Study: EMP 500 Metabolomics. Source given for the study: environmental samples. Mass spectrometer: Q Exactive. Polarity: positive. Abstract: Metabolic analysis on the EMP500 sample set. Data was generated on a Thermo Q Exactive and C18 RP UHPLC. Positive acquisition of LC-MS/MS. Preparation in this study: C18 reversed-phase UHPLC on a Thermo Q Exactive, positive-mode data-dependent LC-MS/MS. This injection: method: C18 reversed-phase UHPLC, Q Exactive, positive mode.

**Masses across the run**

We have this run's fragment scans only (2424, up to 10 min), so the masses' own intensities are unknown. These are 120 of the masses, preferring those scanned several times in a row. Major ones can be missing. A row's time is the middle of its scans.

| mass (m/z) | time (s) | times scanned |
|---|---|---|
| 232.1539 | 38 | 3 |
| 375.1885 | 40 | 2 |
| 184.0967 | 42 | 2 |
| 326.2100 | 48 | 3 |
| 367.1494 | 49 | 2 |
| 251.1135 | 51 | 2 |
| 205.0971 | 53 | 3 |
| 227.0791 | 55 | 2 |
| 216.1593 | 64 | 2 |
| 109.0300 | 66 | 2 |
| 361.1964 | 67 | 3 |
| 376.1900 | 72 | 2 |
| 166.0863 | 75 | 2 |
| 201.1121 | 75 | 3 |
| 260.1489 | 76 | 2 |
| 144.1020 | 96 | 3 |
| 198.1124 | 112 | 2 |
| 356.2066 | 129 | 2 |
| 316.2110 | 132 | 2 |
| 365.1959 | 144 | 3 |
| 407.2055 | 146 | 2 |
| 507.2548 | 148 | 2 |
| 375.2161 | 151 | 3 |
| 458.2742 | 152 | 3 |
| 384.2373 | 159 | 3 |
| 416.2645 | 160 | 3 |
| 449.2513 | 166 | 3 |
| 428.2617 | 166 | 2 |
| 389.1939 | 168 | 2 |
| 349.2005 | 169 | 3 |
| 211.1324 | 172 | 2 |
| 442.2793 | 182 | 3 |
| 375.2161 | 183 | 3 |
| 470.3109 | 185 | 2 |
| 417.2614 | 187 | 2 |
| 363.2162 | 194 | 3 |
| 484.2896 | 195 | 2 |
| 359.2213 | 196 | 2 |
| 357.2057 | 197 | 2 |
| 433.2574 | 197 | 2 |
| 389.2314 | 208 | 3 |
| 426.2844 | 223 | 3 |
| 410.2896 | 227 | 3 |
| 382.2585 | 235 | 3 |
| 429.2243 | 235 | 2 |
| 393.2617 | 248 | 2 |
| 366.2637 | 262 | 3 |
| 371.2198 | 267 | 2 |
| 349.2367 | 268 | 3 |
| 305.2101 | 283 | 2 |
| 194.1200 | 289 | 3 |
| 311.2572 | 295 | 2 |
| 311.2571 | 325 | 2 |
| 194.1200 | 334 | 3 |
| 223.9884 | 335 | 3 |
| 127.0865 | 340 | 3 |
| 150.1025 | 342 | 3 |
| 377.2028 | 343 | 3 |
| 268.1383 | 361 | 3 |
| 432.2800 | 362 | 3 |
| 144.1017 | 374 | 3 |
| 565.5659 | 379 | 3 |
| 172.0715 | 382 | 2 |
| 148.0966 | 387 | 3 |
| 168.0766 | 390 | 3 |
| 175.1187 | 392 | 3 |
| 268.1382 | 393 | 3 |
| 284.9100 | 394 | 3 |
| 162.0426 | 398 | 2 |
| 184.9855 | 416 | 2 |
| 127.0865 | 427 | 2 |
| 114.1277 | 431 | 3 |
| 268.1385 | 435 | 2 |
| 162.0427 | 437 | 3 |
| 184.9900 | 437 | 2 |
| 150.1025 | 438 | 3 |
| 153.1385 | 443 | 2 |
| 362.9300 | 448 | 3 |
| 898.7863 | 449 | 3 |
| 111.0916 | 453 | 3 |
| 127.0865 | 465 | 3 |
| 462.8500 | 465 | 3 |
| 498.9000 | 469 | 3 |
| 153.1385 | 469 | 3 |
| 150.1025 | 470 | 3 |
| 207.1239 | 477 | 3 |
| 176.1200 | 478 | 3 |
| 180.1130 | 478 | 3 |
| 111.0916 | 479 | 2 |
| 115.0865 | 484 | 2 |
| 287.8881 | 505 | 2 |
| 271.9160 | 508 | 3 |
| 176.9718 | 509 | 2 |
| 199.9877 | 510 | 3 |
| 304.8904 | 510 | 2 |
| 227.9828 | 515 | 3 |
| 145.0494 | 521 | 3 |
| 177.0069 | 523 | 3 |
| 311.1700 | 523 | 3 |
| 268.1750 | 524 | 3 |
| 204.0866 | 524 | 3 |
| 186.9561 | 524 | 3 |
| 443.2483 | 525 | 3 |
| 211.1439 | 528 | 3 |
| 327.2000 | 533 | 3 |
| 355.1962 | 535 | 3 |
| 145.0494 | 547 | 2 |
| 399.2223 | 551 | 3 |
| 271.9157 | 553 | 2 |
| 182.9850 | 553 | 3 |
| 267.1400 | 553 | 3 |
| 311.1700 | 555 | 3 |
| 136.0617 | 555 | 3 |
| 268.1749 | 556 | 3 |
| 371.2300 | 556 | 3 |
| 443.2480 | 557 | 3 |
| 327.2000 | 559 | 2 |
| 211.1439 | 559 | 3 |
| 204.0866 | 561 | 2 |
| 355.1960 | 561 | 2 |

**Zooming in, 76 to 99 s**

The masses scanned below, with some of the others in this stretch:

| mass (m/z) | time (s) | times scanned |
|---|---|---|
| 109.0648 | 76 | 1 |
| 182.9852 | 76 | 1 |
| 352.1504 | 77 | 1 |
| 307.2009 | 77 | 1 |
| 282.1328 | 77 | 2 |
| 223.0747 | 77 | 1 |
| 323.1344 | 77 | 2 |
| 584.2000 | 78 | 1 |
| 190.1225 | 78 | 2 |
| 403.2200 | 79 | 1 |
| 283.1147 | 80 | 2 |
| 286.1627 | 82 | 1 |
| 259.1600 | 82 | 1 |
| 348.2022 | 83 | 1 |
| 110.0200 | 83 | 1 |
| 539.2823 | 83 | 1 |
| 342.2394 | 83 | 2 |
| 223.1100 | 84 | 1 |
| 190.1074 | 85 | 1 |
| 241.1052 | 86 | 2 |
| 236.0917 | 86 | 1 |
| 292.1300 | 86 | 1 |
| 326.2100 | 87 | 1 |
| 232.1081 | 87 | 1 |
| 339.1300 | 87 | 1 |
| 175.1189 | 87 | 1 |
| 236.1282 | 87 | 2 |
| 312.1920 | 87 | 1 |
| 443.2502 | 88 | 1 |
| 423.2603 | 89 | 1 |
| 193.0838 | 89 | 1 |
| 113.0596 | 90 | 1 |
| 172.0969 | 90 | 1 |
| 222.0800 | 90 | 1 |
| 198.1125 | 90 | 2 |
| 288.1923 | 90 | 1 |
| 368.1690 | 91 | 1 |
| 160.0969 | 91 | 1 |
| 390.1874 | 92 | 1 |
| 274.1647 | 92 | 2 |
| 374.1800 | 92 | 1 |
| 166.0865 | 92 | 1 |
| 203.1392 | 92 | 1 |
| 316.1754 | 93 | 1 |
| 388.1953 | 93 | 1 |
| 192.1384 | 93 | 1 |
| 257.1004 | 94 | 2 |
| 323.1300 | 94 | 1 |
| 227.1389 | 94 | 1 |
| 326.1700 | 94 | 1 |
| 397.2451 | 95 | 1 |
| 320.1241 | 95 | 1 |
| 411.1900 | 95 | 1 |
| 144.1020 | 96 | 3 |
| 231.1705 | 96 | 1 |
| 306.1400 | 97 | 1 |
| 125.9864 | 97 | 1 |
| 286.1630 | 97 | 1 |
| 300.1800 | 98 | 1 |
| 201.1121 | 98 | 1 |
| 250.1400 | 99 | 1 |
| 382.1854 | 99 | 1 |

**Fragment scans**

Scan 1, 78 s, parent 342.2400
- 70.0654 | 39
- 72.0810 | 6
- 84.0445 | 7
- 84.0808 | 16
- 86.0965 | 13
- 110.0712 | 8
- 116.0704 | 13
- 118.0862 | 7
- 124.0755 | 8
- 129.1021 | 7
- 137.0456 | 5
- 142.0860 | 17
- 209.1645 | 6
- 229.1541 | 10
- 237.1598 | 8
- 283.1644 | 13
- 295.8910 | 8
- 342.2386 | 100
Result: Best ion formula, uncertain: C17H32N3O4+. A better scan would help confirm this.
Assigned peaks:
70.0654: C4H8N+
72.0810: C4H10N+
84.0445: C4H6NO+
84.0808: C5H10N+
86.0965: C5H12N+
110.0712: C5H8N3+
116.0704: C5H10NO2+
118.0862: C5H12NO2+
124.0755: C7H10NO+
129.1021: C6H13N2O+
142.0860: C7H12NO2+
209.1645: C12H21N2O+
229.1541: C11H21N2O3+
237.1598: C13H21N2O2+
283.1644: C14H23N2O4+ loss of C3H9N
342.2386: C17H32N3O4+ (precursor)

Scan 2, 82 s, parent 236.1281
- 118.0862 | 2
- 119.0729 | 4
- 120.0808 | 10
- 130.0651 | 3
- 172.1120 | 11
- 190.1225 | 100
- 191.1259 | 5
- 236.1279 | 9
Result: C13H18NO3+; most likely C13H17NO3 as [M+H]+. No structure assigned.
Candidates for C13H17NO3 [M+H]+, with the chance of each:
0.19 CC(=O)C(C)NC(Cc1ccccc1)C(=O)O (in silico)
0.81 none of these
Assigned peaks:
120.0808: C8H10N+
172.1120: C12H14N+ loss of CH2O2 + H2O
190.1225: C12H16NO+ loss of CH2O2
236.1279: C13H18NO3+ (precursor)

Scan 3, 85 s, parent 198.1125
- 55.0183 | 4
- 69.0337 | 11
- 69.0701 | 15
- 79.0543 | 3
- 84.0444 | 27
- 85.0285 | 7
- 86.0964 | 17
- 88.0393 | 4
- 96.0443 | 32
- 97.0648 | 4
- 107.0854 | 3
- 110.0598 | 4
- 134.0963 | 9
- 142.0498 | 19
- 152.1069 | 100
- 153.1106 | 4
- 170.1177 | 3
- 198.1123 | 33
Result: Ion formula C10H16NO3+; adduct and structure open.
Assigned peaks:
69.0337: C4H5O+
69.0701: C5H9+
84.0444: C4H6NO+
85.0285: C4H5O2+
86.0964: C5H12N+
96.0443: C5H6NO+
97.0648: C6H9O+
110.0598: C6H8NO+ loss of C4H8O2
134.0963: C9H12N+ loss of CH2O2 + H2O
142.0498: C6H8NO3+ loss of C4H8
152.1069: C9H14NO+ loss of CH2O2
198.1123: C10H16NO3+ (precursor)

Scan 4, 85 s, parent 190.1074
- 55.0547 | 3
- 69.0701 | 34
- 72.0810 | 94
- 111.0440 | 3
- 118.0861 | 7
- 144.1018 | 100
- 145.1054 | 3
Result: Ion formula C8H16NO4+; adduct and structure open. Likely class: Carboxylic acids and derivatives.
Assigned peaks:
69.0701: C5H9+
72.0810: C4H10N+
118.0861: C5H12NO2+ loss of C3H4O2
144.1018: C7H14NO2+ loss of CH2O2

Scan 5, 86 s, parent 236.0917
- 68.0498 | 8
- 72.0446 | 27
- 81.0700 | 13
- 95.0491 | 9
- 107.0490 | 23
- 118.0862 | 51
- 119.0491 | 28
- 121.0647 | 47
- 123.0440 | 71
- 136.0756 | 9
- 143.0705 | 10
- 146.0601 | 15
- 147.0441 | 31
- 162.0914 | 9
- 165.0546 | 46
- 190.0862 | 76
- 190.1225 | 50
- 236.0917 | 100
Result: Best ion formula, uncertain: C12H14NO4+. Likely class: Carboxylic acids and derivatives.
Assigned peaks:
68.0498: C4H6N+
72.0446: C3H6NO+
81.0700: C6H9+
95.0491: C6H7O+
107.0490: C7H7O+
119.0491: C8H7O+
121.0647: C8H9O+
123.0440: C7H7O2+
136.0756: C8H10NO+
143.0705: C7H11O3+ loss of C5H3NO
146.0601: C9H8NO+ loss of C3H6O3
147.0441: C9H7O2+ loss of C3H7NO2
162.0914: C10H12NO+ loss of C2H2O3
165.0546: C9H9O3+ loss of C3H5NO
190.0862: C11H12NO2+ loss of CH2O2
236.0917: C12H14NO4+ (precursor)

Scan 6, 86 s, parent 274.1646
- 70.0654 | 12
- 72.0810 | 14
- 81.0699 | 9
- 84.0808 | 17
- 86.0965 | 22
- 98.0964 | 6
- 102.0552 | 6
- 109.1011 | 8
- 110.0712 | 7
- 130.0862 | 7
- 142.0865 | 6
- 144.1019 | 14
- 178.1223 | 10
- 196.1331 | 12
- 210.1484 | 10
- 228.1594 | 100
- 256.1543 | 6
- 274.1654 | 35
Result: C13H24NO5+; most likely C13H23NO5 as [M+H]+. No structure assigned.
Assigned peaks:
70.0654: C4H8N+
72.0810: C4H10N+
81.0699: C6H9+
84.0808: C5H10N+
86.0965: C5H12N+
98.0964: C6H12N+
102.0552: C4H8NO2+
109.1011: C8H13+
130.0862: C6H12NO2+
142.0865: C7H12NO2+
144.1019: C7H14NO2+
178.1223: C11H16NO+
196.1331: C11H18NO2+ loss of C2H6O3
210.1484: C12H20NO2+ loss of CH2O2 + H2O
228.1594: C12H22NO3+ loss of CH2O2
256.1543: C13H22NO4+ loss of H2O
274.1654: C13H24NO5+ (precursor)

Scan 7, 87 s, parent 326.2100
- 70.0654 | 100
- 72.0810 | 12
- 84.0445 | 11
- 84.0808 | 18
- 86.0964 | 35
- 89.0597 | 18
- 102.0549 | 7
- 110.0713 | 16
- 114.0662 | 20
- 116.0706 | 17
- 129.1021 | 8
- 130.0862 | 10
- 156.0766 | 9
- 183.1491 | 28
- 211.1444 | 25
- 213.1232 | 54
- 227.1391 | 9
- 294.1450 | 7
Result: Low-mass fragments fit 130.0862 C6H12NO2+, 116.0706 C5H10NO2+, 114.0662 C4H8N3O+, 102.0549 C4H8NO2+, 89.0597 C4H9O2+, 86.0964 C5H12N+, 84.0808 C5H10N+, 84.0445 C4H6NO+, 72.0810 C4H10N+, 70.0654 C4H8N+. Candidate ion formulas, none certain: C13H32N3O4S+ 0.14.

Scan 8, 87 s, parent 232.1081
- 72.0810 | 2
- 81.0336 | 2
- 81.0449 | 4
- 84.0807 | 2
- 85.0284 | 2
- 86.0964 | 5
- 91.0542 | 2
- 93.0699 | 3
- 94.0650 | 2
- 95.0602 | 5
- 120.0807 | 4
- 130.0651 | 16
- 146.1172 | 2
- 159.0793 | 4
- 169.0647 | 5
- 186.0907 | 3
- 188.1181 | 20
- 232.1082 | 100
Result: Best ion formula, uncertain: C12H14N3O2+.
Assigned peaks:
72.0810: C4H10N+
81.0336: C5H5O+
81.0449: C4H5N2+
84.0807: C5H10N+
85.0284: C4H5O2+
91.0542: C7H7+
93.0699: C7H9+
94.0650: C6H8N+
95.0602: C5H7N2+
120.0807: C8H10N+
130.0651: C9H8N+
159.0793: C9H9N3+•
188.1181: C11H14N3+ loss of CO2
232.1082: C12H14N3O2+ (precursor)

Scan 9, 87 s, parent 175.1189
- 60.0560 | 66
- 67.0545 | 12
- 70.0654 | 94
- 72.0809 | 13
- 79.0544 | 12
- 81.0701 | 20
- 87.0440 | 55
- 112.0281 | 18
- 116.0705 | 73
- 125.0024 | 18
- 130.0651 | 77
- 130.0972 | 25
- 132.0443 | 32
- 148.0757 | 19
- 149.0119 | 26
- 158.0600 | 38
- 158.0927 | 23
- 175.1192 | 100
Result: Tentatively Arginine, NC(N)=NCCCC(N)C(=O)O (C6H14N4O2, [M+H]+).
Candidates for C6H14N4O2 [M+H]+, with the chance of each:
0.56 Arginine, NC(N)=NCCCC(N)C(=O)O
0.44 none of these
Assigned peaks:
70.0654: C4H8N+
72.0809: C4H10N+
87.0440: C4H7O2+ loss of C2H8N4
116.0705: C5H10NO2+ loss of CH5N3
130.0972: C5H12N3O+ loss of CH3NO
158.0927: C6H12N3O2+ loss of NH3
175.1192: C6H15N4O2+ (precursor)

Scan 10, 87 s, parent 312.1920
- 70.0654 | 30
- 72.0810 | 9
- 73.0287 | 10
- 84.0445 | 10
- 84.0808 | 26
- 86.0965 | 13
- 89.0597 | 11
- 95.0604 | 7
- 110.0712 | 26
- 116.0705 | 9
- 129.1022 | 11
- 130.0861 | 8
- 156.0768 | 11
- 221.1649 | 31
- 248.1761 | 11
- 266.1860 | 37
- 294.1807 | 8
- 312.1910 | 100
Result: C15H26N3O4+; most likely C15H25N3O4 as [M+H]+. No structure assigned.
Candidates for C15H25N3O4 [M+H]+, with the chance of each:
0.19 CCCCCC1OC(O)CC1n1cnc(CC(N)C(=O)O)c1
0.81 none of these
Assigned peaks:
70.0654: C4H8N+
72.0810: C4H10N+
73.0287: C3H5O2+
84.0445: C4H6NO+
84.0808: C5H10N+
86.0965: C5H12N+
95.0604: C5H7N2+
110.0712: C5H8N3+
116.0705: C5H10NO2+
129.1022: C6H13N2O+
130.0861: C6H12NO2+
156.0768: C6H10N3O2+
221.1649: C13H21N2O+ loss of C2H5NO3
248.1761: C14H22N3O+ loss of CH2O2 + H2O
266.1860: C14H24N3O2+ loss of CH2O2
294.1807: C15H24N3O3+ loss of H2O
312.1910: C15H26N3O4+ (precursor)

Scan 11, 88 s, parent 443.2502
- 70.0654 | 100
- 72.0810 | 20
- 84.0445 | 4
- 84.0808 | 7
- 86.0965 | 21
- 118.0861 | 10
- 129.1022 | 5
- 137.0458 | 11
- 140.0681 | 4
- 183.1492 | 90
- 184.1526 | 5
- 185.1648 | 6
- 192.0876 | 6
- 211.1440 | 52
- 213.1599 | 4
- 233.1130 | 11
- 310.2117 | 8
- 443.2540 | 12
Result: C20H35N4O7+; most likely C20H34N4O7 as [M+H]+. No structure assigned.
Assigned peaks:
70.0654: C4H8N+
72.0810: C4H10N+
84.0445: C4H6NO+
84.0808: C5H10N+
86.0965: C5H12N+
118.0861: C5H12NO2+
129.1022: C6H13N2O+
137.0458: C5H5N4O+
183.1492: C10H19N2O+
185.1648: C10H21N2O+
192.0876: C7H14NO5+
211.1440: C11H19N2O2+
233.1130: C9H17N2O5+
310.2117: C16H28N3O3+
443.2540: C20H35N4O7+ (precursor)

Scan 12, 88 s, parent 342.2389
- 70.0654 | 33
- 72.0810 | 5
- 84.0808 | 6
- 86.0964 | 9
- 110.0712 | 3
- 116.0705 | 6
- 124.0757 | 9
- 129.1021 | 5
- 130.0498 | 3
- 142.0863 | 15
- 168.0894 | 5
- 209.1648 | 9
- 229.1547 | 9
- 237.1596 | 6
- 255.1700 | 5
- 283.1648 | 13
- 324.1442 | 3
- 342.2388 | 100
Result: Best ion formula, uncertain: C17H32N3O4+.
Assigned peaks:
70.0654: C4H8N+
72.0810: C4H10N+
84.0808: C5H10N+
86.0964: C5H12N+
110.0712: C5H8N3+
116.0705: C5H10NO2+
124.0757: C7H10NO+
129.1021: C6H13N2O+
130.0498: C5H8NO3+
142.0863: C7H12NO2+
168.0894: C8H12N2O2+•
209.1648: C12H21N2O+
229.1547: C11H21N2O3+
237.1596: C13H21N2O2+
255.1700: C13H23N2O3+ loss of C4H9NO
283.1648: C14H23N2O4+ loss of C3H9N
342.2388: C17H32N3O4+ (precursor)

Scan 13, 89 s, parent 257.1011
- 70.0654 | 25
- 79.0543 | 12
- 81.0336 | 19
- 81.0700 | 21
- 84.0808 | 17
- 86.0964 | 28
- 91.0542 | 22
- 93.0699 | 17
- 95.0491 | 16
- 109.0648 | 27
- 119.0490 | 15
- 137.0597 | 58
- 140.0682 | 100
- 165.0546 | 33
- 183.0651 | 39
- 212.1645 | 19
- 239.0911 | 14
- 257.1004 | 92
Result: Losses from the precursor: H2O to 239.0911, C6H10O5 to 95.0491, C6H8O6 to 81.0700. Low-mass fragments fit 109.0648 C7H9O+, 95.0491 C6H7O+, 93.0699 C7H9+, 91.0542 C7H7+, 86.0964 C5H12N+, 84.0808 C5H10N+, 81.0700 C6H9+, 81.0336 C5H5O+, 79.0543 C6H7+, 70.0654 C4H8N+.

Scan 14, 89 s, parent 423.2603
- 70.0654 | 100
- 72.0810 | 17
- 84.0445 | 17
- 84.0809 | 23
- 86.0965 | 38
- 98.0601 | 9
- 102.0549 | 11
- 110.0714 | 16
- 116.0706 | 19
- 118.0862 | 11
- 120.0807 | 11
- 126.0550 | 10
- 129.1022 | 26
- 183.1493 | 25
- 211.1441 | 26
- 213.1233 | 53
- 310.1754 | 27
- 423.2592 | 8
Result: C21H35N4O5+; most likely C21H34N4O5 as [M+H]+. No structure assigned.
Candidates for C21H34N4O5 [M+H]+, with the chance of each:
0.12 CC(C)CC(N)C(=O)N1CCCC1C(=O)N1CCCC1C(=O)N1CCCC1C(=O)O (in silico)
0.09 CCC(C)C(N)C(=O)N1CCCC1C(=O)N1CCCC1C(=O)N1CCCC1C(=O)O (in silico)
0.79 none of these
Assigned peaks:
70.0654: C4H8N+
72.0810: C4H10N+
84.0445: C4H6NO+
84.0809: C5H10N+
86.0965: C5H12N+
98.0601: C5H8NO+
102.0549: C4H8NO2+
110.0714: C5H8N3+
116.0706: C5H10NO2+
118.0862: C5H12NO2+
120.0807: C8H10N+
126.0550: C6H8NO2+
129.1022: C6H13N2O+
183.1493: C10H19N2O+
211.1441: C11H19N2O2+
213.1233: C10H17N2O3+
310.1754: C15H24N3O4+
423.2592: C21H35N4O5+ (precursor)

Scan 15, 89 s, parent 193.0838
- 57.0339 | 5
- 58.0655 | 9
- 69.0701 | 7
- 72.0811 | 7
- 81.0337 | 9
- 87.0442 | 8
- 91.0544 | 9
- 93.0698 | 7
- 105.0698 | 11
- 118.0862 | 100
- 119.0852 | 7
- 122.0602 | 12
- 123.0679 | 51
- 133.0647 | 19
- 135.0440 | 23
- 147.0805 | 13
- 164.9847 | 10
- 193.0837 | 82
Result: Best ion formula, uncertain: C9H14NaO3+. Another ion of the same compound would help confirm this.

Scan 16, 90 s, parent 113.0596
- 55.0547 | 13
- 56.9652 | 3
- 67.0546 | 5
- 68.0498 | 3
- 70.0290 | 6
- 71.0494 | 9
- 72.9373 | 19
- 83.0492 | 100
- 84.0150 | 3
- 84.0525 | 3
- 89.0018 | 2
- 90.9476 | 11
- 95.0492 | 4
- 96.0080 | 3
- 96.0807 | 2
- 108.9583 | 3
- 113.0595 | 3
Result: Ion formula C6H9O2+; adduct and structure open. May be an in-source fragment.
Assigned peaks:
55.0547: C4H7+ loss of C2H2O2
67.0546: C5H7+ loss of CH2O2
71.0494: C4H7O+ loss of C2H2O
83.0492: C5H7O+ loss of CH2O
95.0492: C6H7O+ loss of H2O
113.0595: C6H9O2+ (precursor)

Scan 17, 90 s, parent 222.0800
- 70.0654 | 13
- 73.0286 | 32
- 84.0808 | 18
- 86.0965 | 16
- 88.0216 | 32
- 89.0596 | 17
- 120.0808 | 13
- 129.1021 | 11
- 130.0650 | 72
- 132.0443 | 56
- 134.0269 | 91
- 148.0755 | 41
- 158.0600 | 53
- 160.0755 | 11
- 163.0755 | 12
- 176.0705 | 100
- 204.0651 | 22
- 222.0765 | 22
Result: Low-mass fragments fit 130.0650 C9H8N+, 120.0808 C8H10N+, 89.0596 C4H9O2+, 86.0965 C5H12N+, 84.0808 C5H10N+, 73.0286 C3H5O2+, 70.0654 C4H8N+.

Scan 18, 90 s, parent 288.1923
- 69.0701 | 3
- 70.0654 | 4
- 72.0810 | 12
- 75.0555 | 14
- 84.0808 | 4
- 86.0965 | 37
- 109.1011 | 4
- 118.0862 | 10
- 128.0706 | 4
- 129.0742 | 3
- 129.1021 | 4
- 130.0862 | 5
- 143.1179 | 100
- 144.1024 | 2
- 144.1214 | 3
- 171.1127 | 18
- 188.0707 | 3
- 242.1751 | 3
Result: C13H26N3O4+; most likely C13H25N3O4 as [M+H]+. No structure assigned.
Candidates for C13H25N3O4 [M+H]+, with the chance of each:
0.23 Gly-Ile-Val, CCC(C)C(NC(=O)CN)C(=O)NC(C(=O)O)C(C)C
0.07 Gly-Leu-Val, CC(C)CC(NC(=O)CN)C(=O)NC(C(=O)O)C(C)C
0.70 none of these
Assigned peaks:
72.0810: C4H10N+
75.0555: C2H7N2O+
84.0808: C5H10N+
86.0965: C5H12N+
118.0862: C5H12NO2+
128.0706: C6H10NO2+
130.0862: C6H12NO2+
143.1179: C7H15N2O+
171.1127: C8H15N2O2+

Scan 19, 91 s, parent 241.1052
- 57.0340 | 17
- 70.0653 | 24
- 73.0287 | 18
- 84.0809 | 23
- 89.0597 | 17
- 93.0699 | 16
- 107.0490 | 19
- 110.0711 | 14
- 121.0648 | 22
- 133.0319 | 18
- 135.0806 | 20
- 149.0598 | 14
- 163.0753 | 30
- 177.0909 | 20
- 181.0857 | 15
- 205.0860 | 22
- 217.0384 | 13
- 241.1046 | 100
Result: Low-mass fragments fit 121.0648 C8H9O+, 110.0711 C5H8N3+, 93.0699 C7H9+, 89.0597 C4H9O2+, 84.0809 C5H10N+, 73.0287 C3H5O2+, 70.0653 C4H8N+, 57.0340 C3H5O+.

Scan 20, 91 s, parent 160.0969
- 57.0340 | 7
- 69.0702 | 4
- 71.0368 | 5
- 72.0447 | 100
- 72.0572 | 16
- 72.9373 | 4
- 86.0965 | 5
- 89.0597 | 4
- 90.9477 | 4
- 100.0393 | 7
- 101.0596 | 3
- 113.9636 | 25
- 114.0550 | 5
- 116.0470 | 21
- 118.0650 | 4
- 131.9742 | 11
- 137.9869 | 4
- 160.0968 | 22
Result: Ion formula C7H14NO3+; adduct and structure open.
Assigned peaks:
57.0340: C3H5O+
72.0447: C3H6NO+ loss of C4H8O2
86.0965: C5H12N+ loss of C2H2O3
100.0393: C4H6NO2+ loss of C3H8O
114.0550: C5H8NO2+ loss of C2H6O
160.0968: C7H14NO3+ (precursor)

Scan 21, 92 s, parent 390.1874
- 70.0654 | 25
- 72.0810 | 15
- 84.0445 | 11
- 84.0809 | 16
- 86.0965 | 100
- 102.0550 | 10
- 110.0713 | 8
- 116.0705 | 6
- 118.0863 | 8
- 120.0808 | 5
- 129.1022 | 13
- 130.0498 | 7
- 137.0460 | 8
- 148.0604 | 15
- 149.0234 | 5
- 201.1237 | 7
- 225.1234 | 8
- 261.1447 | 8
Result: C16H28N3O8+; most likely C16H27N3O8 as [M+H]+. No structure assigned.
Candidates for C16H27N3O8 [M+H]+, with the chance of each:
0.22 Leu-Glu-Glu, CC(C)CC(N)C(=O)NC(CCC(=O)O)C(=O)NC(CCC(=O)O)C(=O)O
0.08 Ile-Glu-Glu, CCC(C)C(N)C(=O)NC(CCC(=O)O)C(=O)NC(CCC(=O)O)C(=O)O
0.07 CC(C)CC(NC(=O)CCC(N)C(=O)O)C(=O)NC(CCC(=O)O)C(=O)O
0.05 Glu-Ile-Glu, CCC(C)C(NC(=O)C(N)CCC(=O)O)C(=O)NC(CCC(=O)O)C(=O)O
0.58 none of these
Assigned peaks:
70.0654: C4H8N+
72.0810: C4H10N+
84.0445: C4H6NO+
84.0809: C5H10N+
86.0965: C5H12N+
102.0550: C4H8NO2+
110.0713: C5H8N3+
116.0705: C5H10NO2+
118.0863: C5H12NO2+
120.0808: C8H10N+
129.1022: C6H13N2O+
130.0498: C5H8NO3+
148.0604: C5H10NO4+
149.0234: C8H5O3+
201.1237: C9H17N2O3+
225.1234: C11H17N2O3+
261.1447: C11H21N2O5+

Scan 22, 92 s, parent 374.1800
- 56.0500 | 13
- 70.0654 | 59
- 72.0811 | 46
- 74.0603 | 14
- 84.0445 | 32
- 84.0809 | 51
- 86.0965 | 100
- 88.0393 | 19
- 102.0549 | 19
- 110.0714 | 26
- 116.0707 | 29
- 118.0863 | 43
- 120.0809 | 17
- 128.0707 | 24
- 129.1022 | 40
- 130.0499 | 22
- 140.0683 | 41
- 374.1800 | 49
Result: Best ion formula, uncertain: C17H28NO8+. Another ion of the same compound would help confirm this.
Assigned peaks:
56.0500: C3H6N+
70.0654: C4H8N+
72.0811: C4H10N+
74.0603: C3H8NO+
84.0445: C4H6NO+
84.0809: C5H10N+
86.0965: C5H12N+
88.0393: C3H6NO2+
102.0549: C4H8NO2+
116.0707: C5H10NO2+
118.0863: C5H12NO2+
120.0809: C8H10N+
128.0707: C6H10NO2+
130.0499: C5H8NO3+
374.1800: C17H28NO8+ (precursor)

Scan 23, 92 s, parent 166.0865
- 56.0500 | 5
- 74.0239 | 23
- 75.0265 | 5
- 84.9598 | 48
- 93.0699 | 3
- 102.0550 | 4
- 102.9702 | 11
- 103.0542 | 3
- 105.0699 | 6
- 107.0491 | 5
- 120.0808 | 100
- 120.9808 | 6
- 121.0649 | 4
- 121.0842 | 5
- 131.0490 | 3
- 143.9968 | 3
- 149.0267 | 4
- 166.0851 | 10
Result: Likely Phenylalanine, NC(Cc1ccccc1)C(=O)O (C9H11NO2, [M+H]+).
Candidates for C9H11NO2 [M+H]+, with the chance of each:
0.89 Phenylalanine, NC(Cc1ccccc1)C(=O)O
0.11 none of these
Assigned peaks:
56.0500: C3H6N+
74.0239: C2H4NO2+ loss of C7H8
105.0699: C8H9+ loss of CH3NO2
107.0491: C7H7O+ loss of C2H5NO
120.0808: C8H10N+ phenylalanine immonium
121.0649: C8H9O+ loss of CH3NO
166.0851: C9H12NO2+ (precursor)

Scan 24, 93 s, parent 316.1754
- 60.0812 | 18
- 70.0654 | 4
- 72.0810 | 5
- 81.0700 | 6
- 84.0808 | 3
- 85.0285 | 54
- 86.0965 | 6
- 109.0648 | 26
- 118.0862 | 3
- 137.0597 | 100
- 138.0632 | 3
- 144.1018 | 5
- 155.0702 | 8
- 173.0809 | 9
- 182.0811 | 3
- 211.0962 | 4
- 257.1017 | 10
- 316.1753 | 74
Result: acylcarnitine; CAR 8:2;O2; C15H25NO6; [M+H]+.
Assigned peaks:
60.0812: C3H10N+
70.0654: C4H8N+
72.0810: C4H10N+
81.0700: C6H9+
85.0285: C4H5O2+
86.0965: C5H12N+
109.0648: C7H9O+
137.0597: C8H9O2+
144.1018: C7H14NO2+
155.0702: C8H11O3+
173.0809: C8H13O4+
257.1017: C12H17O6+ loss of C3H9N
316.1753: C15H26NO6+ (precursor)

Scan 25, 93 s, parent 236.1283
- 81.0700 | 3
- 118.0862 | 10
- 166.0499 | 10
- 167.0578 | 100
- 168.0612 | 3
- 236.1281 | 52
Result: Ion formula C13H18NO3+; adduct and structure open.
Assigned peaks:
118.0862: C5H12NO2+
166.0499: C8H8NO3+ loss of C5H10
167.0578: C8H9NO3+•
236.1281: C13H18NO3+ (precursor)

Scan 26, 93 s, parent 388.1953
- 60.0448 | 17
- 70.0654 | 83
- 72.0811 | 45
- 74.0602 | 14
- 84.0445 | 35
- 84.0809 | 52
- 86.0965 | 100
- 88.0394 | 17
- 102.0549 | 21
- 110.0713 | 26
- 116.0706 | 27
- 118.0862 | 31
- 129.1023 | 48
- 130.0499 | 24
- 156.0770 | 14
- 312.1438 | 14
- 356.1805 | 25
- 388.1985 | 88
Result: Low-mass fragments fit 130.0499 C5H8NO3+, 129.1023 C6H13N2O+, 118.0862 C5H12NO2+, 116.0706 C5H10NO2+, 110.0713 C5H8N3+, 102.0549 C4H8NO2+, 88.0394 C3H6NO2+, 86.0965 C5H12N+, 84.0809 C5H10N+, 84.0445 C4H6NO+, 74.0602 C3H8NO+, 72.0811 C4H10N+, 70.0654 C4H8N+, 60.0448 C2H6NO+.

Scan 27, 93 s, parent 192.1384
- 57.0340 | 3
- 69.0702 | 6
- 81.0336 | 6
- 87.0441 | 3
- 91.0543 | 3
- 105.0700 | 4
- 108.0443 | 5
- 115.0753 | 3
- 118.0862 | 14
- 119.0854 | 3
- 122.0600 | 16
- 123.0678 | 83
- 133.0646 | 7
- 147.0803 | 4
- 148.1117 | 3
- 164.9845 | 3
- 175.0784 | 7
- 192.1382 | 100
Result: C12H18NO+; most likely C12H17NO as [M+H]+. No structure assigned.
Candidates for C12H17NO [M+H]+, with the chance of each:
0.07 4-methoxy-N-pent-4-enylaniline, C=CCCCNc1ccc(OC)cc1
0.03 4-methoxy-N-(3-methylbut-2-enyl)aniline, COc1ccc(NCC=C(C)C)cc1
0.90 none of these
Assigned peaks:
69.0702: C5H9+
81.0336: C5H5O+
105.0700: C8H9+ loss of C4H9NO
108.0443: C6H6NO+ loss of C6H12
122.0600: C7H8NO+ loss of C5H10
123.0678: C7H9NO+•
133.0646: C9H9O+ loss of C3H9N
147.0803: C10H11O+ loss of C2H7N
148.1117: C10H14N+ loss of C2H4O
192.1382: C12H18NO+ (precursor)

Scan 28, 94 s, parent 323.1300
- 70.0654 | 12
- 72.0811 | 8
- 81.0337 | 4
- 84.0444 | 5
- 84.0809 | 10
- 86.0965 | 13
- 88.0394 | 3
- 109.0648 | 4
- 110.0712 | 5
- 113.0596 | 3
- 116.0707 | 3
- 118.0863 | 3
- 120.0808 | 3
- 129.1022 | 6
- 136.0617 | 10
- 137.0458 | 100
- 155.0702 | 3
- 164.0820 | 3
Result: Low-mass fragments fit 136.0617 C5H6N5+, 86.0965 C5H12N+, 84.0809 C5H10N+, 72.0811 C4H10N+, 70.0654 C4H8N+.

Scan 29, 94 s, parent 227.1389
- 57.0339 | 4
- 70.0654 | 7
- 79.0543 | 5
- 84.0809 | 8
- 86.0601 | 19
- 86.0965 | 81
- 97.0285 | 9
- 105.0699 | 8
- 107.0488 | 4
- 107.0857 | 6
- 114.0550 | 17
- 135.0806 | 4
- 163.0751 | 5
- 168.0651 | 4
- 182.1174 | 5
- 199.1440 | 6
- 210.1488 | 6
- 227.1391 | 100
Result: C11H19N2O3+; most likely C11H18N2O3 as [M+H]+. No structure assigned.
Candidates for C11H18N2O3 [M+H]+, with the chance of each:
0.21 CC(C)CC1NC(=O)C2C(O)CCN2C1=O
0.17 CCC(C)C1NC(=O)C2C(O)CCN2C1=O
0.08 cyclo(L-Leu-L-4-Hyp), CC(C)CC1NC(=O)C2CC(O)CN2C1=O
0.06 CCC(C)C1NC(=O)C2CC(O)CN2C1=O
0.05 CCC(C)C1NC(=O)C2CCC(O)N2C1=O
0.43 none of these
Assigned peaks:
57.0339: C3H5O+
70.0654: C4H8N+
79.0543: C6H7+
84.0809: C5H10N+
86.0601: C4H8NO+
86.0965: C5H12N+
97.0285: C5H5O2+
105.0699: C8H9+
107.0488: C7H7O+
107.0857: C8H11+
114.0550: C5H8NO2+
135.0806: C9H11O+ loss of C2H8N2O2
163.0751: C10H11O2+
168.0651: C8H10NO3+ loss of C3H9N
182.1174: C10H16NO2+ loss of CH3NO
199.1440: C10H19N2O2+ loss of CO
227.1391: C11H19N2O3+ (precursor)

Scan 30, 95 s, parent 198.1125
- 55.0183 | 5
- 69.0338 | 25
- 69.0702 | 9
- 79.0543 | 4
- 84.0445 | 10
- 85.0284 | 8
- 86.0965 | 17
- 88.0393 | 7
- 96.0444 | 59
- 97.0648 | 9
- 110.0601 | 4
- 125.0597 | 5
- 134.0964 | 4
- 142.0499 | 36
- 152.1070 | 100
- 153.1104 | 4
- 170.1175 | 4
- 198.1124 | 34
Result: Ion formula C10H16NO3+; adduct and structure open.
Assigned peaks:
55.0183: C3H3O+
69.0338: C4H5O+
69.0702: C5H9+
84.0445: C4H6NO+
85.0284: C4H5O2+
86.0965: C5H12N+
88.0393: C3H6NO2+
96.0444: C5H6NO+
97.0648: C6H9O+
125.0597: C7H9O2+ loss of C3H7NO
142.0499: C6H8NO3+ loss of C4H8
152.1070: C9H14NO+ loss of CH2O2
198.1124: C10H16NO3+ (precursor)

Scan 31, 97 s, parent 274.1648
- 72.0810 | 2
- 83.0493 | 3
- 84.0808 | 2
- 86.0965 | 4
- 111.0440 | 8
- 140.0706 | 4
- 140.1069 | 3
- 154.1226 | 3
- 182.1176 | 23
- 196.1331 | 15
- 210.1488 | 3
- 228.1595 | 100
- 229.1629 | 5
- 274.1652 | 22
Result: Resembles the [M+H]+ spectrum of a known compound (O=C(O)C1CCCN1CC(O)C(O)CO, m/z 220.1179); the precursor differs by +C4H6. 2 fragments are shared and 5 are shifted. Ion C13H24NO5+, neutral C13H23NO5. The scaffold is a hypothesis.
Assigned peaks:
84.0808: C5H10N+
154.1226: C9H16NO+
182.1176: C10H16NO2+ loss of C3H8O3
196.1331: C11H18NO2+ loss of C2H6O3
210.1488: C12H20NO2+ loss of CH2O2 + H2O
228.1595: C12H22NO3+ loss of CH2O2
274.1652: C13H24NO5+ (precursor)

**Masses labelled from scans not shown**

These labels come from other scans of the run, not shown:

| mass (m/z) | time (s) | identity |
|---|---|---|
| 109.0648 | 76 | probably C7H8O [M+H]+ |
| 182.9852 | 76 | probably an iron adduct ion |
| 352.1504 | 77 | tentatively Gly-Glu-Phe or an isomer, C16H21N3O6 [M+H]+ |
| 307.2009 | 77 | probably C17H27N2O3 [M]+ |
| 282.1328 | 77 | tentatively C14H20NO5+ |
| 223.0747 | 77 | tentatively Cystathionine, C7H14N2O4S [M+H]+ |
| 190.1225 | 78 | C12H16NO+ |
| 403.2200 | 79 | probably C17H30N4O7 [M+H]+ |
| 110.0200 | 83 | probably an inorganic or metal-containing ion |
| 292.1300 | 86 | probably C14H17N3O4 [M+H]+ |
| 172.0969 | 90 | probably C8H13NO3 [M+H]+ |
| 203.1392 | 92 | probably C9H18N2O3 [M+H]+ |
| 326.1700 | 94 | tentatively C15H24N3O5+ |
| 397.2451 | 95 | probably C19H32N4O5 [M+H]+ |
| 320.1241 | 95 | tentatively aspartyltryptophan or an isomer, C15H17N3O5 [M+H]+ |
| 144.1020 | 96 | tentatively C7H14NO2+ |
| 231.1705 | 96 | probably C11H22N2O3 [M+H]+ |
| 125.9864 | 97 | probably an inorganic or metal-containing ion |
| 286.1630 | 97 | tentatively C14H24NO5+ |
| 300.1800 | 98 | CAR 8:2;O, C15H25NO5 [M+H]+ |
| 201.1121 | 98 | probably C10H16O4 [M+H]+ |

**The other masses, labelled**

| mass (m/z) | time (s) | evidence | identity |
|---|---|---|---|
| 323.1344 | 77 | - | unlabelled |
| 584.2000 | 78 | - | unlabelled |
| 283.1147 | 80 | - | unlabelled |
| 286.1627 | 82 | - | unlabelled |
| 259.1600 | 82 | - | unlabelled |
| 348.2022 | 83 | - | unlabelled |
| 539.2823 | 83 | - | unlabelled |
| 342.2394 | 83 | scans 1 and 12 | tentatively C17H32N3O4+ |
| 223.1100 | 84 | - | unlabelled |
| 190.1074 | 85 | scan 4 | C8H16NO4+ |
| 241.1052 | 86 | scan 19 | unlabelled |
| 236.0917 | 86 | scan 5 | tentatively C12H14NO4+ |
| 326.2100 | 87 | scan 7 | unlabelled |
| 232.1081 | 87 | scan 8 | tentatively C12H14N3O2+ |
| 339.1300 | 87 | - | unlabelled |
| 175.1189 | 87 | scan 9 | tentatively Arginine, C6H14N4O2 [M+H]+ |
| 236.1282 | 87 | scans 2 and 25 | probably C13H17NO3 [M+H]+ |
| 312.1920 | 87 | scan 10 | probably C15H25N3O4 [M+H]+ |
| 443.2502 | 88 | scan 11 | probably C20H34N4O7 [M+H]+ |
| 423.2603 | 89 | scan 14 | probably C21H34N4O5 [M+H]+ |
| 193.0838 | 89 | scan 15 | tentatively C9H14NaO3+ |
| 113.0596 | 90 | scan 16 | probably C6H9O2+ |
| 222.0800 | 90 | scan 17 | unlabelled |
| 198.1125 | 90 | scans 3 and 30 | C10H16NO3+ |
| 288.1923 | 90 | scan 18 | probably C13H25N3O4 [M+H]+ |
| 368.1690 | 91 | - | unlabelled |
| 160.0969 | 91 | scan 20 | C7H14NO3+ |
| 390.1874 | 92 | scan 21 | probably C16H27N3O8 [M+H]+ |
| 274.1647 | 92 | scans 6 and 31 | probably C13H23NO5 [M+H]+ |
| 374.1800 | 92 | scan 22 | tentatively C17H28NO8+ |
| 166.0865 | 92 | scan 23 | likely Phenylalanine, C9H11NO2 [M+H]+ |
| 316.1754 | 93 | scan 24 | CAR 8:2;O2, C15H25NO6 [M+H]+ |
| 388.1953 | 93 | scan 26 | unlabelled |
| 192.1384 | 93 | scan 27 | probably C12H17NO [M+H]+ |
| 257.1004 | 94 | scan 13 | unlabelled |
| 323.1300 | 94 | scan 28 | unlabelled |
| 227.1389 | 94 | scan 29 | probably C11H18N2O3 [M+H]+ |
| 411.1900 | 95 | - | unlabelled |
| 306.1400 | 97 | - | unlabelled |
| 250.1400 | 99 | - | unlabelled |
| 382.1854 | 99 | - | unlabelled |